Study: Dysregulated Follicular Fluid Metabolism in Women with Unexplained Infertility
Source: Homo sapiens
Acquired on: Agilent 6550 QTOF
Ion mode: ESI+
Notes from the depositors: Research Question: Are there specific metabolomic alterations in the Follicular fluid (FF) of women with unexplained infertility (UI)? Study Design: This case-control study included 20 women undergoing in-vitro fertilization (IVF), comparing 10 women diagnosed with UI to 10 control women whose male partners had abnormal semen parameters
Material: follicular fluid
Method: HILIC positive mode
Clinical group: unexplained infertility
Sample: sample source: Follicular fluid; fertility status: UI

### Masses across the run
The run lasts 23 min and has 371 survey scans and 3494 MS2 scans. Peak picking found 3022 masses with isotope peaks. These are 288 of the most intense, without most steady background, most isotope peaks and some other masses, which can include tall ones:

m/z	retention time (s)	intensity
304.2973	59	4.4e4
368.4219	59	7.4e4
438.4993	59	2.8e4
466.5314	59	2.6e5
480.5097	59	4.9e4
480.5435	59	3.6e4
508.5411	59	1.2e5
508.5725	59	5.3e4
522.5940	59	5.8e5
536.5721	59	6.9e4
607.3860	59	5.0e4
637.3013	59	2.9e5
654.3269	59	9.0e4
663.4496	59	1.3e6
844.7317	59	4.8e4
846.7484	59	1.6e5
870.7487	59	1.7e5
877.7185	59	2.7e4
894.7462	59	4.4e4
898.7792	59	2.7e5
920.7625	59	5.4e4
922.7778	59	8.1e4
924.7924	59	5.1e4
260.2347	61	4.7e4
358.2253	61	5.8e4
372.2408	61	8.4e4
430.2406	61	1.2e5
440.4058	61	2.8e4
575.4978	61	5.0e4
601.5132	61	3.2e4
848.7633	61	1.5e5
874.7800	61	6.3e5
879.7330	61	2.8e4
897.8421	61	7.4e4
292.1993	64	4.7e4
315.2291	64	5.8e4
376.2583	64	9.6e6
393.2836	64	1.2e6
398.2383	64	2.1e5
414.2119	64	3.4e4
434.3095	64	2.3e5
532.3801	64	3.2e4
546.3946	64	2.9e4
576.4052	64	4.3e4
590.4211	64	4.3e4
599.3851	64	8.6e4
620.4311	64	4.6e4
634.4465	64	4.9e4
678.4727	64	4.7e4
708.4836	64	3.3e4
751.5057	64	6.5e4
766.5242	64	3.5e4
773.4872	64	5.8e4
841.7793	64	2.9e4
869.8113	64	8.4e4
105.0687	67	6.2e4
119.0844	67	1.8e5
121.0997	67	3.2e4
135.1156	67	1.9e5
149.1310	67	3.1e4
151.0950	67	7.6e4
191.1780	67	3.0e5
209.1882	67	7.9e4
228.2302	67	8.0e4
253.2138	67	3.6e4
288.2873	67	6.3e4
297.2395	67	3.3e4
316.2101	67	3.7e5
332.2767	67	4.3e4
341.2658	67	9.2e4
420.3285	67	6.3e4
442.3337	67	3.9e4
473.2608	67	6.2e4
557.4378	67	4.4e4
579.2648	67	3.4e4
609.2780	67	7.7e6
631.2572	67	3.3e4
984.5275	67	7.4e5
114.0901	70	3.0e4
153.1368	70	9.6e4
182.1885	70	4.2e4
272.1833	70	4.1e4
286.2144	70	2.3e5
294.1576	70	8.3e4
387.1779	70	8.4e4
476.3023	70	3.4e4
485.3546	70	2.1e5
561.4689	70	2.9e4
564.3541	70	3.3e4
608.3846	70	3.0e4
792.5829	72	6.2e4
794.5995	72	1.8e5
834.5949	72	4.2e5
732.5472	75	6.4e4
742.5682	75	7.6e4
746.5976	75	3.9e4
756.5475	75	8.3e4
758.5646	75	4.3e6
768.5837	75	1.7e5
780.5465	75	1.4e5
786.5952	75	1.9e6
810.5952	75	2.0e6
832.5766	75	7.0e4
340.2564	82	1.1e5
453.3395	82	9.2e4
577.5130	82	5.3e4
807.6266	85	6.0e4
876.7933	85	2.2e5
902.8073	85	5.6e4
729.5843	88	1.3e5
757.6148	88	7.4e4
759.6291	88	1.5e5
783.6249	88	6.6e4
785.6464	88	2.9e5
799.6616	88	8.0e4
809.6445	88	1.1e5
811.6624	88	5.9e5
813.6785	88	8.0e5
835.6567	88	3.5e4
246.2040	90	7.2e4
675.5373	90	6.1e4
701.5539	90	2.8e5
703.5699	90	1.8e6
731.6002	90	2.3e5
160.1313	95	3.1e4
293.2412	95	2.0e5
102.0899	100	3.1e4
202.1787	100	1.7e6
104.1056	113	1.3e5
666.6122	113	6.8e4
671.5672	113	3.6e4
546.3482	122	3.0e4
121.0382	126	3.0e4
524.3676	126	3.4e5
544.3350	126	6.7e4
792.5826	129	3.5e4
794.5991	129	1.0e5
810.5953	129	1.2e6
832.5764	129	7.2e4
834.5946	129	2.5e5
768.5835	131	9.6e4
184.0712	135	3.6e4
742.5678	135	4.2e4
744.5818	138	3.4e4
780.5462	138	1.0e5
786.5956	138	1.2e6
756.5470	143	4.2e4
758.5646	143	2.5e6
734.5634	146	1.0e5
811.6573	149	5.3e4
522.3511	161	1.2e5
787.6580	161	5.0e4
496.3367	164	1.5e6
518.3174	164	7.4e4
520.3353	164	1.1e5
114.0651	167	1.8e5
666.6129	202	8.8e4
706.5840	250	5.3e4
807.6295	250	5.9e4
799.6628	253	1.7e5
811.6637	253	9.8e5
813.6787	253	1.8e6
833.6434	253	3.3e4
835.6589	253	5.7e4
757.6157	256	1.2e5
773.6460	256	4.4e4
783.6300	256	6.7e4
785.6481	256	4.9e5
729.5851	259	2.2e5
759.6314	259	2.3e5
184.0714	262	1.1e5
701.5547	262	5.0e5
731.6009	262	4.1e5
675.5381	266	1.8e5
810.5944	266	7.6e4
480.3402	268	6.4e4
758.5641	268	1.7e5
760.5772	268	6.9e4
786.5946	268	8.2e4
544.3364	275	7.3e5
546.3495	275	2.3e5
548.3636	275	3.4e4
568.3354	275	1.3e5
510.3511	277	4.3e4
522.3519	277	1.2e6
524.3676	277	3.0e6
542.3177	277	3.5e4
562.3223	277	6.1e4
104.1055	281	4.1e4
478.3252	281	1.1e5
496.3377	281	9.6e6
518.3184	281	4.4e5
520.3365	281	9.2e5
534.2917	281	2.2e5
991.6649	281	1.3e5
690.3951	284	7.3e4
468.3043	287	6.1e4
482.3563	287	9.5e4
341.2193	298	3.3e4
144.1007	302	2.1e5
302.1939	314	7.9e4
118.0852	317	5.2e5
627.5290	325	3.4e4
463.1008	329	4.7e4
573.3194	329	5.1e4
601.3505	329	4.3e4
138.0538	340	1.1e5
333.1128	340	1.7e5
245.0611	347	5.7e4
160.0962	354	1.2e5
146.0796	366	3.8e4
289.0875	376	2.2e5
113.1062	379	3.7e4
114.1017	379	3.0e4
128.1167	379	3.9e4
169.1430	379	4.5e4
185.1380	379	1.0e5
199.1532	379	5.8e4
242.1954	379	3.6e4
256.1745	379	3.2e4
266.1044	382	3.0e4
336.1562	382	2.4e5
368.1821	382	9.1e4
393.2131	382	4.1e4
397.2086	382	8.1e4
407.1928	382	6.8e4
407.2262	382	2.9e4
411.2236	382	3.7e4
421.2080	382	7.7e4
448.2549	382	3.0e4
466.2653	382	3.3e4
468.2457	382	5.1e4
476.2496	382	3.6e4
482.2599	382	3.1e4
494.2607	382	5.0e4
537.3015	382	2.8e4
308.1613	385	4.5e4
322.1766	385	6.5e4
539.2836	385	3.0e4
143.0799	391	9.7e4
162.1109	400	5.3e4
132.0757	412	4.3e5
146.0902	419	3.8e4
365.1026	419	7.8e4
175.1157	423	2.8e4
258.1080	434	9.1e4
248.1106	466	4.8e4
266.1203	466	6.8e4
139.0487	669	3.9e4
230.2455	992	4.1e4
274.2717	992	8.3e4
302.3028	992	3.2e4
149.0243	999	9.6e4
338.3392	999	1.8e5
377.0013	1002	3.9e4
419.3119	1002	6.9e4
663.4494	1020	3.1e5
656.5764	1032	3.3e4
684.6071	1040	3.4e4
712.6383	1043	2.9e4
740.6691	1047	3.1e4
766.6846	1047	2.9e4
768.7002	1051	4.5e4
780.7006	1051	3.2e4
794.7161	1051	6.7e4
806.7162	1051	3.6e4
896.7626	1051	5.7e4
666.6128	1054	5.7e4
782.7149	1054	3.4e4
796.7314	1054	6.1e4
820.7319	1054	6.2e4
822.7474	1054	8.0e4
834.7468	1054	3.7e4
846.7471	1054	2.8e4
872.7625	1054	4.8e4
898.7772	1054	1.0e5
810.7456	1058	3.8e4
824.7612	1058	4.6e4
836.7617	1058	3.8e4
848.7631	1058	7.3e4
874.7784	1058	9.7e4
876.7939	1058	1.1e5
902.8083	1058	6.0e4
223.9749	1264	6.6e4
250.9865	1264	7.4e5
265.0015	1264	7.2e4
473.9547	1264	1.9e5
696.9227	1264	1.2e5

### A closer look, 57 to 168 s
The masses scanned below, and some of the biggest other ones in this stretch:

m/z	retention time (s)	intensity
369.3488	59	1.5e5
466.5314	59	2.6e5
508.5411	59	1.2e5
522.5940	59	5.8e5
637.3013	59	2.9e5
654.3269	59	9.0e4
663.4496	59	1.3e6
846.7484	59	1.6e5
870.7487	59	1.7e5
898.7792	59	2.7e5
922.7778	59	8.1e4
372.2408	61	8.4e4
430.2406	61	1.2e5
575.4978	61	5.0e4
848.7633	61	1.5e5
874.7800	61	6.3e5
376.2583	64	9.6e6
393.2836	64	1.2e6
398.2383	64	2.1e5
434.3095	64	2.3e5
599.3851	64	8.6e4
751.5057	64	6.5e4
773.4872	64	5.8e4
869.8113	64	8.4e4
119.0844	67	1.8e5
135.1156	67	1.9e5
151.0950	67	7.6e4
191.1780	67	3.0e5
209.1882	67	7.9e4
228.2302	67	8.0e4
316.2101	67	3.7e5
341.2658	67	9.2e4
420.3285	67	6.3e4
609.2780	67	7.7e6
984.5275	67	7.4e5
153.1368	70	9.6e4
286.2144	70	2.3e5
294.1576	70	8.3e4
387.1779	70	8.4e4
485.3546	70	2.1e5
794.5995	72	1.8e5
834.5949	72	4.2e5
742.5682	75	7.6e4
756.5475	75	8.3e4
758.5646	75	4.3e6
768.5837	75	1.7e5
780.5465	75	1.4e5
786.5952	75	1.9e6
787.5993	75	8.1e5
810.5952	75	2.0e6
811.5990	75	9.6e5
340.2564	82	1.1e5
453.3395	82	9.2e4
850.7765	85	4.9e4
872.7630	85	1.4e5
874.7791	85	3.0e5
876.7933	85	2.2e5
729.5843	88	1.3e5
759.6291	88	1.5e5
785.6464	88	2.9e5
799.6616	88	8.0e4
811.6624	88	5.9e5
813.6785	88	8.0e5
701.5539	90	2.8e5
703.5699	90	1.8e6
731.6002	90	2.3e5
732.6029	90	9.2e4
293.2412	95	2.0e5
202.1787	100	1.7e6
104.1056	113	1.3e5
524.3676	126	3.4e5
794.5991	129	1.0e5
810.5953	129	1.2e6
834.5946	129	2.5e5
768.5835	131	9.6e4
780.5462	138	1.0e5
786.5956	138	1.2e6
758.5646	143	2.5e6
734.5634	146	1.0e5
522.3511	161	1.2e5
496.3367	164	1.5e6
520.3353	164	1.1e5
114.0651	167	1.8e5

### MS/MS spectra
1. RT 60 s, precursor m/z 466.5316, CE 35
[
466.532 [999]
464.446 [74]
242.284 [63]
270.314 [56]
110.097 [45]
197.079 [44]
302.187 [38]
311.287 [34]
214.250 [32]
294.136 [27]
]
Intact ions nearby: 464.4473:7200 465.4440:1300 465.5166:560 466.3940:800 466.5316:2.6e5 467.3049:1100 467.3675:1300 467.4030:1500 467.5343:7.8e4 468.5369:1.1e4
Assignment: Best ion formula, uncertain: C32H68N+. A better scan would help confirm this.

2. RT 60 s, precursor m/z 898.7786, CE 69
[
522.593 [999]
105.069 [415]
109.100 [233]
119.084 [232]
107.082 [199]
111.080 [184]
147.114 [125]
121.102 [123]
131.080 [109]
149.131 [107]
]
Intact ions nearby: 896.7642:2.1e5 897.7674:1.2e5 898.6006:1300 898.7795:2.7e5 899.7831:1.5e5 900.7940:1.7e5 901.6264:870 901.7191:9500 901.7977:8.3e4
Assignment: Ion formula C57H104NO6+; adduct and structure open.

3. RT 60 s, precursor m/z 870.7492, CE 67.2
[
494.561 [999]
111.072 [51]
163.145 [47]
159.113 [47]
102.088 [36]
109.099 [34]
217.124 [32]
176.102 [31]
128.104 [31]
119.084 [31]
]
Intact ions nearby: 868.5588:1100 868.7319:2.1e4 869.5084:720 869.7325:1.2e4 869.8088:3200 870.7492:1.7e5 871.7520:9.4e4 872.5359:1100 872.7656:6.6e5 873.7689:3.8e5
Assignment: Best ion formula, uncertain: C55H100NO6+. Likely class: Glycerolipids. A better scan would help confirm this.

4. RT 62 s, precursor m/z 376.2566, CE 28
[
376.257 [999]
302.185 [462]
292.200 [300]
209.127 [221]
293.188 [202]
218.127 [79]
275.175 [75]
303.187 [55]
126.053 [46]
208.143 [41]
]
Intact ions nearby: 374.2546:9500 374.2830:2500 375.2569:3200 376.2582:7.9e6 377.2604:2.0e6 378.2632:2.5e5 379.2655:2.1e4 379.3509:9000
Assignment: Tentatively CC(C)(C)C(=O)Nc1cc(NC(=O)C(C)(C)C)cc(NC(=O)C(C)(C)C)c1 or a related isomer (C21H33N3O3, [M+H]+). Likely class: Benzene and substituted derivatives.
Candidates for C21H33N3O3 [M+H]+, with the chance of each: CC(C)(C)C(=O)Nc1cc(NC(=O)C(C)(C)C)cc(NC(=O)C(C)(C)C)c1: 0.41; not listed: 0.59

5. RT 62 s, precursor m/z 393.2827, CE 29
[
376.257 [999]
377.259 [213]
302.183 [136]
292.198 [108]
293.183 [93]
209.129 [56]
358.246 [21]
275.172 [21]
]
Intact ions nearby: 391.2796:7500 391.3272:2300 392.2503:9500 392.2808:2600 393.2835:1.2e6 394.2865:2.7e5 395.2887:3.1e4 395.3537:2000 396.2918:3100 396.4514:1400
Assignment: Elutes with scan 4, and together they fit one molecule, C21H33N3O3, as [M+H]+ there and [M+NH4]+ here. So this ion is probably C21H37N4O3+.

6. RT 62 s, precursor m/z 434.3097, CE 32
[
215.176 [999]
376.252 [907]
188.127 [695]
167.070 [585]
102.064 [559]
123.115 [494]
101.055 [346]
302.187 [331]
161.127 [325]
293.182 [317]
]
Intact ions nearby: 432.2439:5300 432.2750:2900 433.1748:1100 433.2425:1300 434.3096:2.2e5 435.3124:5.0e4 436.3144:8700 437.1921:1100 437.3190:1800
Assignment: Ion formula C23H40N5O3+; adduct and structure open. Another ion of the same compound would help confirm this.

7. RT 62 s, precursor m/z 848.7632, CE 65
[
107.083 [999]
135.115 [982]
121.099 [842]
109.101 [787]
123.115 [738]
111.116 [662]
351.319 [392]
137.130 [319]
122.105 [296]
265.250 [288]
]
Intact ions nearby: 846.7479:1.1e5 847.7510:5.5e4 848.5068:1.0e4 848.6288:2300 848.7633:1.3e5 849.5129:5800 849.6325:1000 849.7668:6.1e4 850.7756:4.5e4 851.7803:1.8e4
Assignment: Best ion formula, uncertain: C53H102NO6+. Likely class: Glycerolipids. A better scan would help confirm this.

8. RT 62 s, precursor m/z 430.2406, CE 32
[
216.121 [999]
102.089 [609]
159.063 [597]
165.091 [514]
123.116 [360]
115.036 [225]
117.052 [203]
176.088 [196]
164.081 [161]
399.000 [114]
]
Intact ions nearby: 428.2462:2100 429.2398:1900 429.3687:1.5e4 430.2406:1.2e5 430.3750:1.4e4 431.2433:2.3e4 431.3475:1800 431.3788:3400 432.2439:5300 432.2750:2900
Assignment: Likely COC(=O)CCC(=O)OCCN1C(C)(C)CC(OC(=O)CCC(=O)OC)CC1(C)C (C21H35NO8, [M+H]+). A better scan would help confirm this.
Candidates for C21H35NO8 [M+H]+, with the chance of each: COC(=O)CCC(=O)OCCN1C(C)(C)CC(OC(=O)CCC(=O)OC)CC1(C)C: 0.73; not listed: 0.27

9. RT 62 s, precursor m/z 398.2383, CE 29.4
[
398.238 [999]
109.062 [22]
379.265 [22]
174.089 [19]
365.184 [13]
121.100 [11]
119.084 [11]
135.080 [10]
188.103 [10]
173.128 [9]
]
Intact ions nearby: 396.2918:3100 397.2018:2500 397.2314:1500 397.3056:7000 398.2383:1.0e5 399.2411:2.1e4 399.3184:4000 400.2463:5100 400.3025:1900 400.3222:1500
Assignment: [M+Na]+ of C21H33N3O3; best candidate, uncertain: CC(C)(C)C(=O)Nc1cc(NC(=O)C(C)(C)C)cc(NC(=O)C(C)(C)C)c1. Likely class: Benzene and substituted derivatives. Another ion of the same compound would help confirm this.

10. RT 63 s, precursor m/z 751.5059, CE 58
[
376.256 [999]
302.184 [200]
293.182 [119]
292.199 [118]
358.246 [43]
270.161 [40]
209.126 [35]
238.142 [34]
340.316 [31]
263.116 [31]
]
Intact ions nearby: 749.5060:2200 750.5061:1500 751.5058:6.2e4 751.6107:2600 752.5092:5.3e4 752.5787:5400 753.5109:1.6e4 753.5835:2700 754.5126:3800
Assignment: Appears at about the same time as scan 9, and the two masses fit one molecule, C21H33N3O3, as [M+Na]+ there and [2M+H]+ here. So this ion is probably C42H67N6O6+.

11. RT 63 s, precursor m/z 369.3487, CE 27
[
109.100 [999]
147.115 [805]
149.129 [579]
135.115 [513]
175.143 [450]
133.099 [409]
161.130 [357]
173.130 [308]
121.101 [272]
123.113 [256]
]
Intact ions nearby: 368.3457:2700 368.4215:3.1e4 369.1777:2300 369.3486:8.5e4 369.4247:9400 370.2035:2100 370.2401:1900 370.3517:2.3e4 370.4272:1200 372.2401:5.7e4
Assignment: Ion formula C27H45+; adduct and structure open. A better scan would help confirm this.

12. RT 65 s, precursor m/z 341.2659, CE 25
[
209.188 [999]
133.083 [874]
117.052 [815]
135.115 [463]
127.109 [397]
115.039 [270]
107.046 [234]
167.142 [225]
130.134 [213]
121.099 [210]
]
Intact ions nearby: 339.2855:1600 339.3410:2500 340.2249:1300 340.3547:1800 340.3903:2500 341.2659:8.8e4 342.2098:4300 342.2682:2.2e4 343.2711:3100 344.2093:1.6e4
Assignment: Best ion formula, uncertain: C20H37O4+. A better scan would help confirm this.

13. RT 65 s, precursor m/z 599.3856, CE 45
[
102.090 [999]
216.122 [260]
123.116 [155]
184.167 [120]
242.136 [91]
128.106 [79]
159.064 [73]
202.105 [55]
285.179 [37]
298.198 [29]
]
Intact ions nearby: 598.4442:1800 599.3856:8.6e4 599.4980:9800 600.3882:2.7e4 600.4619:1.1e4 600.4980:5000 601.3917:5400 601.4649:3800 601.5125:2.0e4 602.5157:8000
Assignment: Low-mass fragments fit 159.064 C8H7N4+, 128.106 C7H14NO+, 102.090 C5H12NO+.

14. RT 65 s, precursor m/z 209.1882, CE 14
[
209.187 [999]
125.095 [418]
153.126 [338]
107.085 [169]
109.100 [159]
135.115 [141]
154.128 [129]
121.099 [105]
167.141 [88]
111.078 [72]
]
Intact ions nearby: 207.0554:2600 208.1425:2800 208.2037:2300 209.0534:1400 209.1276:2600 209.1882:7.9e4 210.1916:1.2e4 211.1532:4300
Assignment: Elutes with scan 12, whose fragments include this mass, so it may be a piece broken off in the ion source. Going by this scan only: Mass differences fit C3H6 to 167.141, C4H8 to 153.126. Ion formula C14H25O+; adduct and structure open.
Candidates for C14H26O2 [M+H-H2O]+, with the chance of each: 2,4,7,9-Tetramethyl-5-decyne-4,7-diol, CC(C)CC(C)(O)C#CC(C)(O)CC(C)C: 0.22; not listed: 0.78

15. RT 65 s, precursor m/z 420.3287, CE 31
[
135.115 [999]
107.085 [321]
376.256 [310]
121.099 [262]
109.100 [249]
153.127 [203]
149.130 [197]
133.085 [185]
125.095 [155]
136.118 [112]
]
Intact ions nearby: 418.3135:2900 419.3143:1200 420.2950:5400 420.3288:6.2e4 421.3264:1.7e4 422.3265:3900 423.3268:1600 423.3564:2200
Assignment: Best ion formula, uncertain: C22H46NO6+. The call may need more than this one scan.

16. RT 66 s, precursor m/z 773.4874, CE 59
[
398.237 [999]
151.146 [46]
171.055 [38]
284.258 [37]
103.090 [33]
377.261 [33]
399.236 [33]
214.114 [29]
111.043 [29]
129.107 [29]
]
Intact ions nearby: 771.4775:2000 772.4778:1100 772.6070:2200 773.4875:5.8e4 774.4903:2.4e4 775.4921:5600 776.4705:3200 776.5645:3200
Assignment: Appears at about the same time as scan 9, and the two masses fit one molecule, C21H33N3O3, as [M+Na]+ there and [2M+Na]+ here. That would make the ion C42H66N6NaO6+.

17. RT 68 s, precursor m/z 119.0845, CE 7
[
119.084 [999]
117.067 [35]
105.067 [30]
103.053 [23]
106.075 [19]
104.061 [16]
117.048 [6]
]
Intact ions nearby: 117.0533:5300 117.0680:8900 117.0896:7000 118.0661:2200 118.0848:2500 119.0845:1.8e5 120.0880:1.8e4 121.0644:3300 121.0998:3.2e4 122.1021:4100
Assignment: Elutes with scan 9, which has this ion among its fragments, so it may be a piece broken off in the ion source. From this scan alone: Ion formula C9H11+; adduct and structure open. A better scan would help confirm this.

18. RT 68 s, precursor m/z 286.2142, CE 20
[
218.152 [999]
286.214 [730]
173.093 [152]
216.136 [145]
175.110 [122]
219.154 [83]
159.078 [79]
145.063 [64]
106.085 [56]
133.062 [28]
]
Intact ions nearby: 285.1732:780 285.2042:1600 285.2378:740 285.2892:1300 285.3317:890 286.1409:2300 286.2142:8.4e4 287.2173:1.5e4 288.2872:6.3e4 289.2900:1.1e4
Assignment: Mass differences fit C5H8 to 218.152. [M+H]+ of C19H27NO; probably Pentazocine, CC(C)=CCN1CCC2(C)c3cc(O)ccc3CC1C2C or a near isomer. Likely class: Morphinans.
Candidates for C19H27NO [M+H]+, with the chance of each: Pentazocine, CC(C)=CCN1CCC2(C)c3cc(O)ccc3CC1C2C: 0.32; CC(C)=CCN1CCC2(C)c3cc(O)ccc3CCC2C1: 0.11; C=CC(C)(C)N1CCC2(C)CC(Cc3ccc(O)cc32)C1: 0.06; CC(C)=CCN1CCC2(C)Cc3cc(O)ccc3C1C2C: 0.05; CC(C)=CCN1CCC2(C)CC(Cc3ccc(O)cc32)C1: 0.03; not listed: 0.43

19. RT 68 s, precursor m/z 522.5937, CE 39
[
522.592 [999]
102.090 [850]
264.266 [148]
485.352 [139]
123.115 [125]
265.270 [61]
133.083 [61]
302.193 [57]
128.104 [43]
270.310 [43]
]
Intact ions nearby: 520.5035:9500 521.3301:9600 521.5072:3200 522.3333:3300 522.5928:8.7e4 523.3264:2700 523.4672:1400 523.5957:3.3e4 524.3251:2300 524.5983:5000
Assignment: Best ion formula, uncertain: C36H76N+. A better scan would help confirm this. Some main peaks are unassigned, so the spectrum may be mixed.

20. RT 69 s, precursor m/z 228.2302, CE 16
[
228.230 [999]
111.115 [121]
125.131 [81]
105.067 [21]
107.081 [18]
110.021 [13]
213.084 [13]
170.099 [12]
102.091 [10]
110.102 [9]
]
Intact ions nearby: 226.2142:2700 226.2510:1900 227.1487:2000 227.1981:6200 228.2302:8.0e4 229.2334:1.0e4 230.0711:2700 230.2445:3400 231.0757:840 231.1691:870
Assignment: Best ion formula, uncertain: C14H30NO+.

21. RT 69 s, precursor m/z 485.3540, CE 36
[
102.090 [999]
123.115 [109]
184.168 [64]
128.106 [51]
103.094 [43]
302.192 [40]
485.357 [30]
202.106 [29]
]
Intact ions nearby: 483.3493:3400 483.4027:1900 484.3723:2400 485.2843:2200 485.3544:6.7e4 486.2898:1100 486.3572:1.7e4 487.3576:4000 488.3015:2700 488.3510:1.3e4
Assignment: Tentatively CC1(C)CC(OC(=O)CCC(=O)OC2CC(C)(C)N(CCO)C(C)(C)C2)CC(C)(C)N1CCO or a related isomer (C26H48N2O6, [M+H]+). Likely class: Piperidines.
Candidates for C26H48N2O6 [M+H]+, with the chance of each: CC1(C)CC(OC(=O)CCC(=O)OC2CC(C)(C)N(CCO)C(C)(C)C2)CC(C)(C)N1CCO: 0.42; CCON1C(C)(C)CC(OC(=O)CCC(=O)OC2CC(C)(C)N(OCC)C(C)(C)C2)CC1(C)C: 0.04; not listed: 0.54

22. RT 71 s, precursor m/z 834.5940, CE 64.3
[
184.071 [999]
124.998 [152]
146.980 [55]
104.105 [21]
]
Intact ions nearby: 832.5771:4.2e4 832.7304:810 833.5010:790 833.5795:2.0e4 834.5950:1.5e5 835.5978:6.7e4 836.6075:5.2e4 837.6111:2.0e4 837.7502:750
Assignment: Likely the lipid PC 40:6 (C48H84NO8P, [M+H]+).

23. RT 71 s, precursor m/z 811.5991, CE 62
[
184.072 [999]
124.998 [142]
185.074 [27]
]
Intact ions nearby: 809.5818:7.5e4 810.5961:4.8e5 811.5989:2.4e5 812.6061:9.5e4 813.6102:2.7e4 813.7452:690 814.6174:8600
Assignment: Likely the lipid PC 38:4 (C46H84NO8P, [M+H]+). The selected precursor is its M+1 isotope peak.

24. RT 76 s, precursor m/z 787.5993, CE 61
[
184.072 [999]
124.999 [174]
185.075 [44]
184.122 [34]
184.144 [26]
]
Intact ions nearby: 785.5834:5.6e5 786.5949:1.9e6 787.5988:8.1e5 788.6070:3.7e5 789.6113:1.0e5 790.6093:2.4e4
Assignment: Best ion formula, uncertain: C44H85NO8P+. Likely class: Glycerophospholipids. The selected precursor is its M+1 isotope peak.

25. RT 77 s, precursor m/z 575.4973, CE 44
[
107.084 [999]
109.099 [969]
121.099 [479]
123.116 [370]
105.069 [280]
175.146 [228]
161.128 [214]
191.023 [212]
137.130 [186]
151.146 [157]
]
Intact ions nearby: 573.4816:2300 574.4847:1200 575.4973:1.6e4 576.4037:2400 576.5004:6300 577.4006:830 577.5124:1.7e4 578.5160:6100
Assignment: Low-mass fragments fit 123.116 C9H15+, 107.084 C8H11+, 105.069 C8H9+.

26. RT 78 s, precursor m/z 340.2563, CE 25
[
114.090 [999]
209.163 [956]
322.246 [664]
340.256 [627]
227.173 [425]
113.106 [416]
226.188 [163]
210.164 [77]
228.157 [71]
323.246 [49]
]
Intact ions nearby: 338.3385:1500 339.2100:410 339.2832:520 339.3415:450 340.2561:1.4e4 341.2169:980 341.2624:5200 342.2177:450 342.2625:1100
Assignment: Mass differences fit H2O to 322.246. Tentatively O=C1CCCCCNC(=O)CCCCCNC(=O)CCCCCN1 or a related isomer (C18H33N3O3, [M+H]+). Likely class: Lactams.
Candidates for C18H33N3O3 [M+H]+, with the chance of each: O=C1CCCCCNC(=O)CCCCCNC(=O)CCCCCN1: 0.42; not listed: 0.58

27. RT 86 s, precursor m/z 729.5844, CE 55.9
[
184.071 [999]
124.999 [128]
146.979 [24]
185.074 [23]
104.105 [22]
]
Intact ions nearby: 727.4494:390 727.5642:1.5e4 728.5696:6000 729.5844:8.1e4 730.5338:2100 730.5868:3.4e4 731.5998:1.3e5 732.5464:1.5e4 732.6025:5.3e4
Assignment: Likely formula C41H81N2O6P ([M+H]+, ion C41H82N2O6P+). Likely class: Sphingolipids.

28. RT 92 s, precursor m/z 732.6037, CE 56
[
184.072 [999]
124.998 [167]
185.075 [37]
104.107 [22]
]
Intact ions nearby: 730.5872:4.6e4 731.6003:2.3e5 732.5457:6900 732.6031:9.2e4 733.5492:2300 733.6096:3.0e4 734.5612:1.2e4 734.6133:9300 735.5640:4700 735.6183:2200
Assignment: Ion formula C41H84N2O6P+; adduct and structure open. Likely class: Sphingolipids. The selected precursor is its M+1 isotope peak.

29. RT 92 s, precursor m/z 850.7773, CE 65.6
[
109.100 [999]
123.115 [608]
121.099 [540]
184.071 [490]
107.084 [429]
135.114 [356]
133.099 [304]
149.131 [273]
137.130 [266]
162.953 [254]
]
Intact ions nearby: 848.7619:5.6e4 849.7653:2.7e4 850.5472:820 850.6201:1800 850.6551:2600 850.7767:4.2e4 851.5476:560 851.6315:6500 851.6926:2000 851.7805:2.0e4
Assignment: Low-mass fragments fit 149.131 C11H17+, 123.115 C9H15+, 121.099 C9H13+, 109.100 C8H13+.

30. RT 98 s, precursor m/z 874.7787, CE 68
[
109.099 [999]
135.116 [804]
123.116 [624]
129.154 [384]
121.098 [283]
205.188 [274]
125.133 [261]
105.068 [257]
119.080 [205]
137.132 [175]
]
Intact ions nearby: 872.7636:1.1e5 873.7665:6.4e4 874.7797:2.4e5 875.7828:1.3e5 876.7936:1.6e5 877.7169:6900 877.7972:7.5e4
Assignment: Best ion formula, uncertain: C55H104NO6+.

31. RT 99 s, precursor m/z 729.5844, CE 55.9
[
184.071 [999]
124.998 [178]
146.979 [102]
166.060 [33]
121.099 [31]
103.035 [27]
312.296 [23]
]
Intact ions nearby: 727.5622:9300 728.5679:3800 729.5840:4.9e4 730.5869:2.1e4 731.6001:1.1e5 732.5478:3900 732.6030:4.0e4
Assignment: Likely formula C41H81N2O6P ([M+H]+, ion C41H82N2O6P+). Likely class: Sphingolipids.

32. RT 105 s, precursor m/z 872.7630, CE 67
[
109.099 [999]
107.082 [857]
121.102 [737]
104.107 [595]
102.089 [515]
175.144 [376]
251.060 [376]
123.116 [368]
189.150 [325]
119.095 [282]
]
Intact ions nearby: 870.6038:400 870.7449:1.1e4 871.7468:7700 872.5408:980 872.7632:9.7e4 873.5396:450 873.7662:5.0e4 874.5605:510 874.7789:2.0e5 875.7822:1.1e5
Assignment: Best ion formula, uncertain: C55H102NO6+. A better scan would help confirm this.

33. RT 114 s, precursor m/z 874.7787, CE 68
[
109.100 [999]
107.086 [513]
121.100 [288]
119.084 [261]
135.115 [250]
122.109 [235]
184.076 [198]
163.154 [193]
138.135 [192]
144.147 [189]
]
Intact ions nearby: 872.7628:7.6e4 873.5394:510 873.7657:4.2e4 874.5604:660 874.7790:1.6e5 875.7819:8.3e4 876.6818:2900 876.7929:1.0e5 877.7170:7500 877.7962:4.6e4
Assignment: Best ion formula, uncertain: C55H104NO6+.

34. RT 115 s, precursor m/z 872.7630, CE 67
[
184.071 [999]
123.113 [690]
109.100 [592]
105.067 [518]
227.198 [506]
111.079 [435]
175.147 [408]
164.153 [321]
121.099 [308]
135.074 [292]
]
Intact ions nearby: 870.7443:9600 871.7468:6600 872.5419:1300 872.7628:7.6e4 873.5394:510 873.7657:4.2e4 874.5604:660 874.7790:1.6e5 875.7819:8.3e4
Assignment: Low-mass fragments fit 111.079 C7H11O+, 109.100 C8H13+.

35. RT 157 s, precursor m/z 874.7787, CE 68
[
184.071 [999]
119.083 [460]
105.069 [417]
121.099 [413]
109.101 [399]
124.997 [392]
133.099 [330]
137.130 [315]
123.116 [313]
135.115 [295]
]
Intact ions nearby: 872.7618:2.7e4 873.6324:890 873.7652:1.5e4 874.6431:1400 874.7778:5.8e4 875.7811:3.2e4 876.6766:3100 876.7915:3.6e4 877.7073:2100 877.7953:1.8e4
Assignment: Low-mass fragments fit 135.115 C10H15+, 123.116 C9H15+, 105.069 C8H9+.

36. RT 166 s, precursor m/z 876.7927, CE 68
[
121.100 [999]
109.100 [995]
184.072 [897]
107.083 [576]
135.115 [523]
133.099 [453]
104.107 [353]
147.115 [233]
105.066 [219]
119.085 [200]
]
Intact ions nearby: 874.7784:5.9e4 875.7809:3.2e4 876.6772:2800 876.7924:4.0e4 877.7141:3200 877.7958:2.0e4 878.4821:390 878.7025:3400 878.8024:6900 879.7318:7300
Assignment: Low-mass fragments fit 147.115 C11H15+, 121.100 C9H13+, 109.100 C8H13+.

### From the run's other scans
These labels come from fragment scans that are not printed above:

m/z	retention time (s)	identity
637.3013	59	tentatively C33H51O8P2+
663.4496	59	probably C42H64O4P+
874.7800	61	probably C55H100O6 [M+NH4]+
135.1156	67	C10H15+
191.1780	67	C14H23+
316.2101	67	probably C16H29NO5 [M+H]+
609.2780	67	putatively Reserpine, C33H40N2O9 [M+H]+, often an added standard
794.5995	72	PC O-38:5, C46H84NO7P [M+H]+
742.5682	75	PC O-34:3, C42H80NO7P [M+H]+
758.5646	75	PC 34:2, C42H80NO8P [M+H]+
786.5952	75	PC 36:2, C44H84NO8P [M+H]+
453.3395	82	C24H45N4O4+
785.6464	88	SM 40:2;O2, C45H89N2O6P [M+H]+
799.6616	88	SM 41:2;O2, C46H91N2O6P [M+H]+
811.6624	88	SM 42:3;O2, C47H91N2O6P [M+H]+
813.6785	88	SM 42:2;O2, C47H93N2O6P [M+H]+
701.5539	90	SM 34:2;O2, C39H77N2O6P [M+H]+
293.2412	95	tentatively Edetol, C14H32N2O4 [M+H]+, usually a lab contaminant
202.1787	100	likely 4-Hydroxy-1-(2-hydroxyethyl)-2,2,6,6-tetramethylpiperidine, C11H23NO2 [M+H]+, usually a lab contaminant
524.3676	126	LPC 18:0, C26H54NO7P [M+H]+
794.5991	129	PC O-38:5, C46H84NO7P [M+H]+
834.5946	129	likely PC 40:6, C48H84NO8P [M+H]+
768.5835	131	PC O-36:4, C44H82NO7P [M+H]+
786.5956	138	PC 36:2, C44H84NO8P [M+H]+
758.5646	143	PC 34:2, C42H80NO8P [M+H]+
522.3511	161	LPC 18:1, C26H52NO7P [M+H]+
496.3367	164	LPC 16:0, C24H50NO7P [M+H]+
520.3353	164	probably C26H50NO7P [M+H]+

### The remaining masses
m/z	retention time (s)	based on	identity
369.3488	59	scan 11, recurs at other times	probably C27H45+ (perhaps background, or a peak's tail)
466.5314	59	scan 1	tentatively C32H68N+
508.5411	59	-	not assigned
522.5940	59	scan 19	tentatively C36H76N+ (the spectrum may be mixed)
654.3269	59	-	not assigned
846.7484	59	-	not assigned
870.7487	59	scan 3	tentatively C55H100NO6+
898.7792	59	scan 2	probably C57H104NO6+
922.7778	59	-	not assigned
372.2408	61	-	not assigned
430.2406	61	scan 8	likely COC(=O)CCC(=O)OCCN1C(C)(C)CC(OC(=O)CCC(=O)OC)CC1(C)C, C21H35NO8 [M+H]+, usually a lab contaminant
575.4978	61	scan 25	not assigned
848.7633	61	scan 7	tentatively C53H102NO6+
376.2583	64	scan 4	tentatively CC(C)(C)C(=O)Nc1cc(NC(=O)C(C)(C)C)cc(NC(=O)C(C)(C)C)c1 or an isomer, C21H33N3O3 [M+H]+, usually a lab contaminant
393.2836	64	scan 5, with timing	probably [M+NH4]+ of the molecule that gives 376.2583 (C21H33N3O3), usually a lab contaminant
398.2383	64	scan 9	tentatively CC(C)(C)C(=O)Nc1cc(NC(=O)C(C)(C)C)cc(NC(=O)C(C)(C)C)c1, C21H33N3O3 [M+Na]+, usually a lab contaminant
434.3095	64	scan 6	probably C23H40N5O3+
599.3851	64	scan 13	not assigned
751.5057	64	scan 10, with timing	probably [2M+H]+ of the molecule that gives 398.2383 (C21H33N3O3), usually a lab contaminant
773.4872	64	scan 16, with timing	probably [2M+Na]+ of the molecule that gives 398.2383 (C21H33N3O3), usually a lab contaminant
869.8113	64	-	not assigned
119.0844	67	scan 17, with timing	C9H11+, probably an in-source fragment of the molecule that gives 398.2383 (C21H33N3O3), usually a lab contaminant
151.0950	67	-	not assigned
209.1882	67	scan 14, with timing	C14H25O+, probably an in-source fragment of the molecule that gives 341.2658 (tentatively C20H37O4+)
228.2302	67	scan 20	tentatively C14H30NO+
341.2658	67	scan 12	tentatively C20H37O4+
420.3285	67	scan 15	tentatively C22H46NO6+
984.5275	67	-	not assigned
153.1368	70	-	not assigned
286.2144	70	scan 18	likely Pentazocine or an isomer, C19H27NO [M+H]+
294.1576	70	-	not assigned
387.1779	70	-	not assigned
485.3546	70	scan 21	tentatively CC1(C)CC(OC(=O)CCC(=O)OC2CC(C)(C)N(CCO)C(C)(C)C2)CC(C)(C)N1CCO or an isomer, C26H48N2O6 [M+H]+, usually a lab contaminant
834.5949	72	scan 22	likely PC 40:6, C48H84NO8P [M+H]+
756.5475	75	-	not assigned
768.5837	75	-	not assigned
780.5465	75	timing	probably [M+Na]+ of the molecule that gives 758.5646 (PC 34:2)
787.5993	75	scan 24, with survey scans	probably an isotope peak of 786.5952
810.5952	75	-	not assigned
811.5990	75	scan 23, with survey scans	probably an isotope peak of 810.5952
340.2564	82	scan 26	tentatively O=C1CCCCCNC(=O)CCCCCNC(=O)CCCCCN1 or an isomer, C18H33N3O3 [M+H]+, usually a lab contaminant
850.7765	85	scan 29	not assigned
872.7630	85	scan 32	tentatively C55H102NO6+
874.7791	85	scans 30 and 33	tentatively C55H104NO6+
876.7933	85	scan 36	not assigned
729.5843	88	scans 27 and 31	probably C41H81N2O6P [M+H]+
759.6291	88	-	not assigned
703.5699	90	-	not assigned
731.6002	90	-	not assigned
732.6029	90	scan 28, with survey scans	probably an isotope peak of 731.6002
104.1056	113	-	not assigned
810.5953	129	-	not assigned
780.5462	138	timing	probably [M+Na]+ of the molecule that gives 758.5646 (PC 34:2)
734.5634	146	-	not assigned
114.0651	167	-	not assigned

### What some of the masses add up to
- At 64 s, 2 masses probably come from one molecule, tentatively CC(C)(C)C(=O)Nc1cc(NC(=O)C(C)(C)C)cc(NC(=O)C(C)(C)C)c1 or an isomer (C21H33N3O3), usually a lab contaminant: 376.2583 [M+H]+ and 393.2836 [M+NH4]+.
- At 64 s, 4 masses probably come from one molecule, tentatively CC(C)(C)C(=O)Nc1cc(NC(=O)C(C)(C)C)cc(NC(=O)C(C)(C)C)c1 (C21H33N3O3), usually a lab contaminant: 398.2383 [M+Na]+, 751.5057 [2M+H]+, 773.4872 [2M+Na]+ and 119.0844 fragment.
- At 75 s, 2 masses probably come from one molecule, PC 34:2 (C42H80NO8P): 758.5646 [M+H]+ and 780.5465 [M+Na]+.
- At 143 s, 2 masses probably come from one molecule, PC 34:2 (C42H80NO8P): 758.5646 [M+H]+ and 780.5462 [M+Na]+.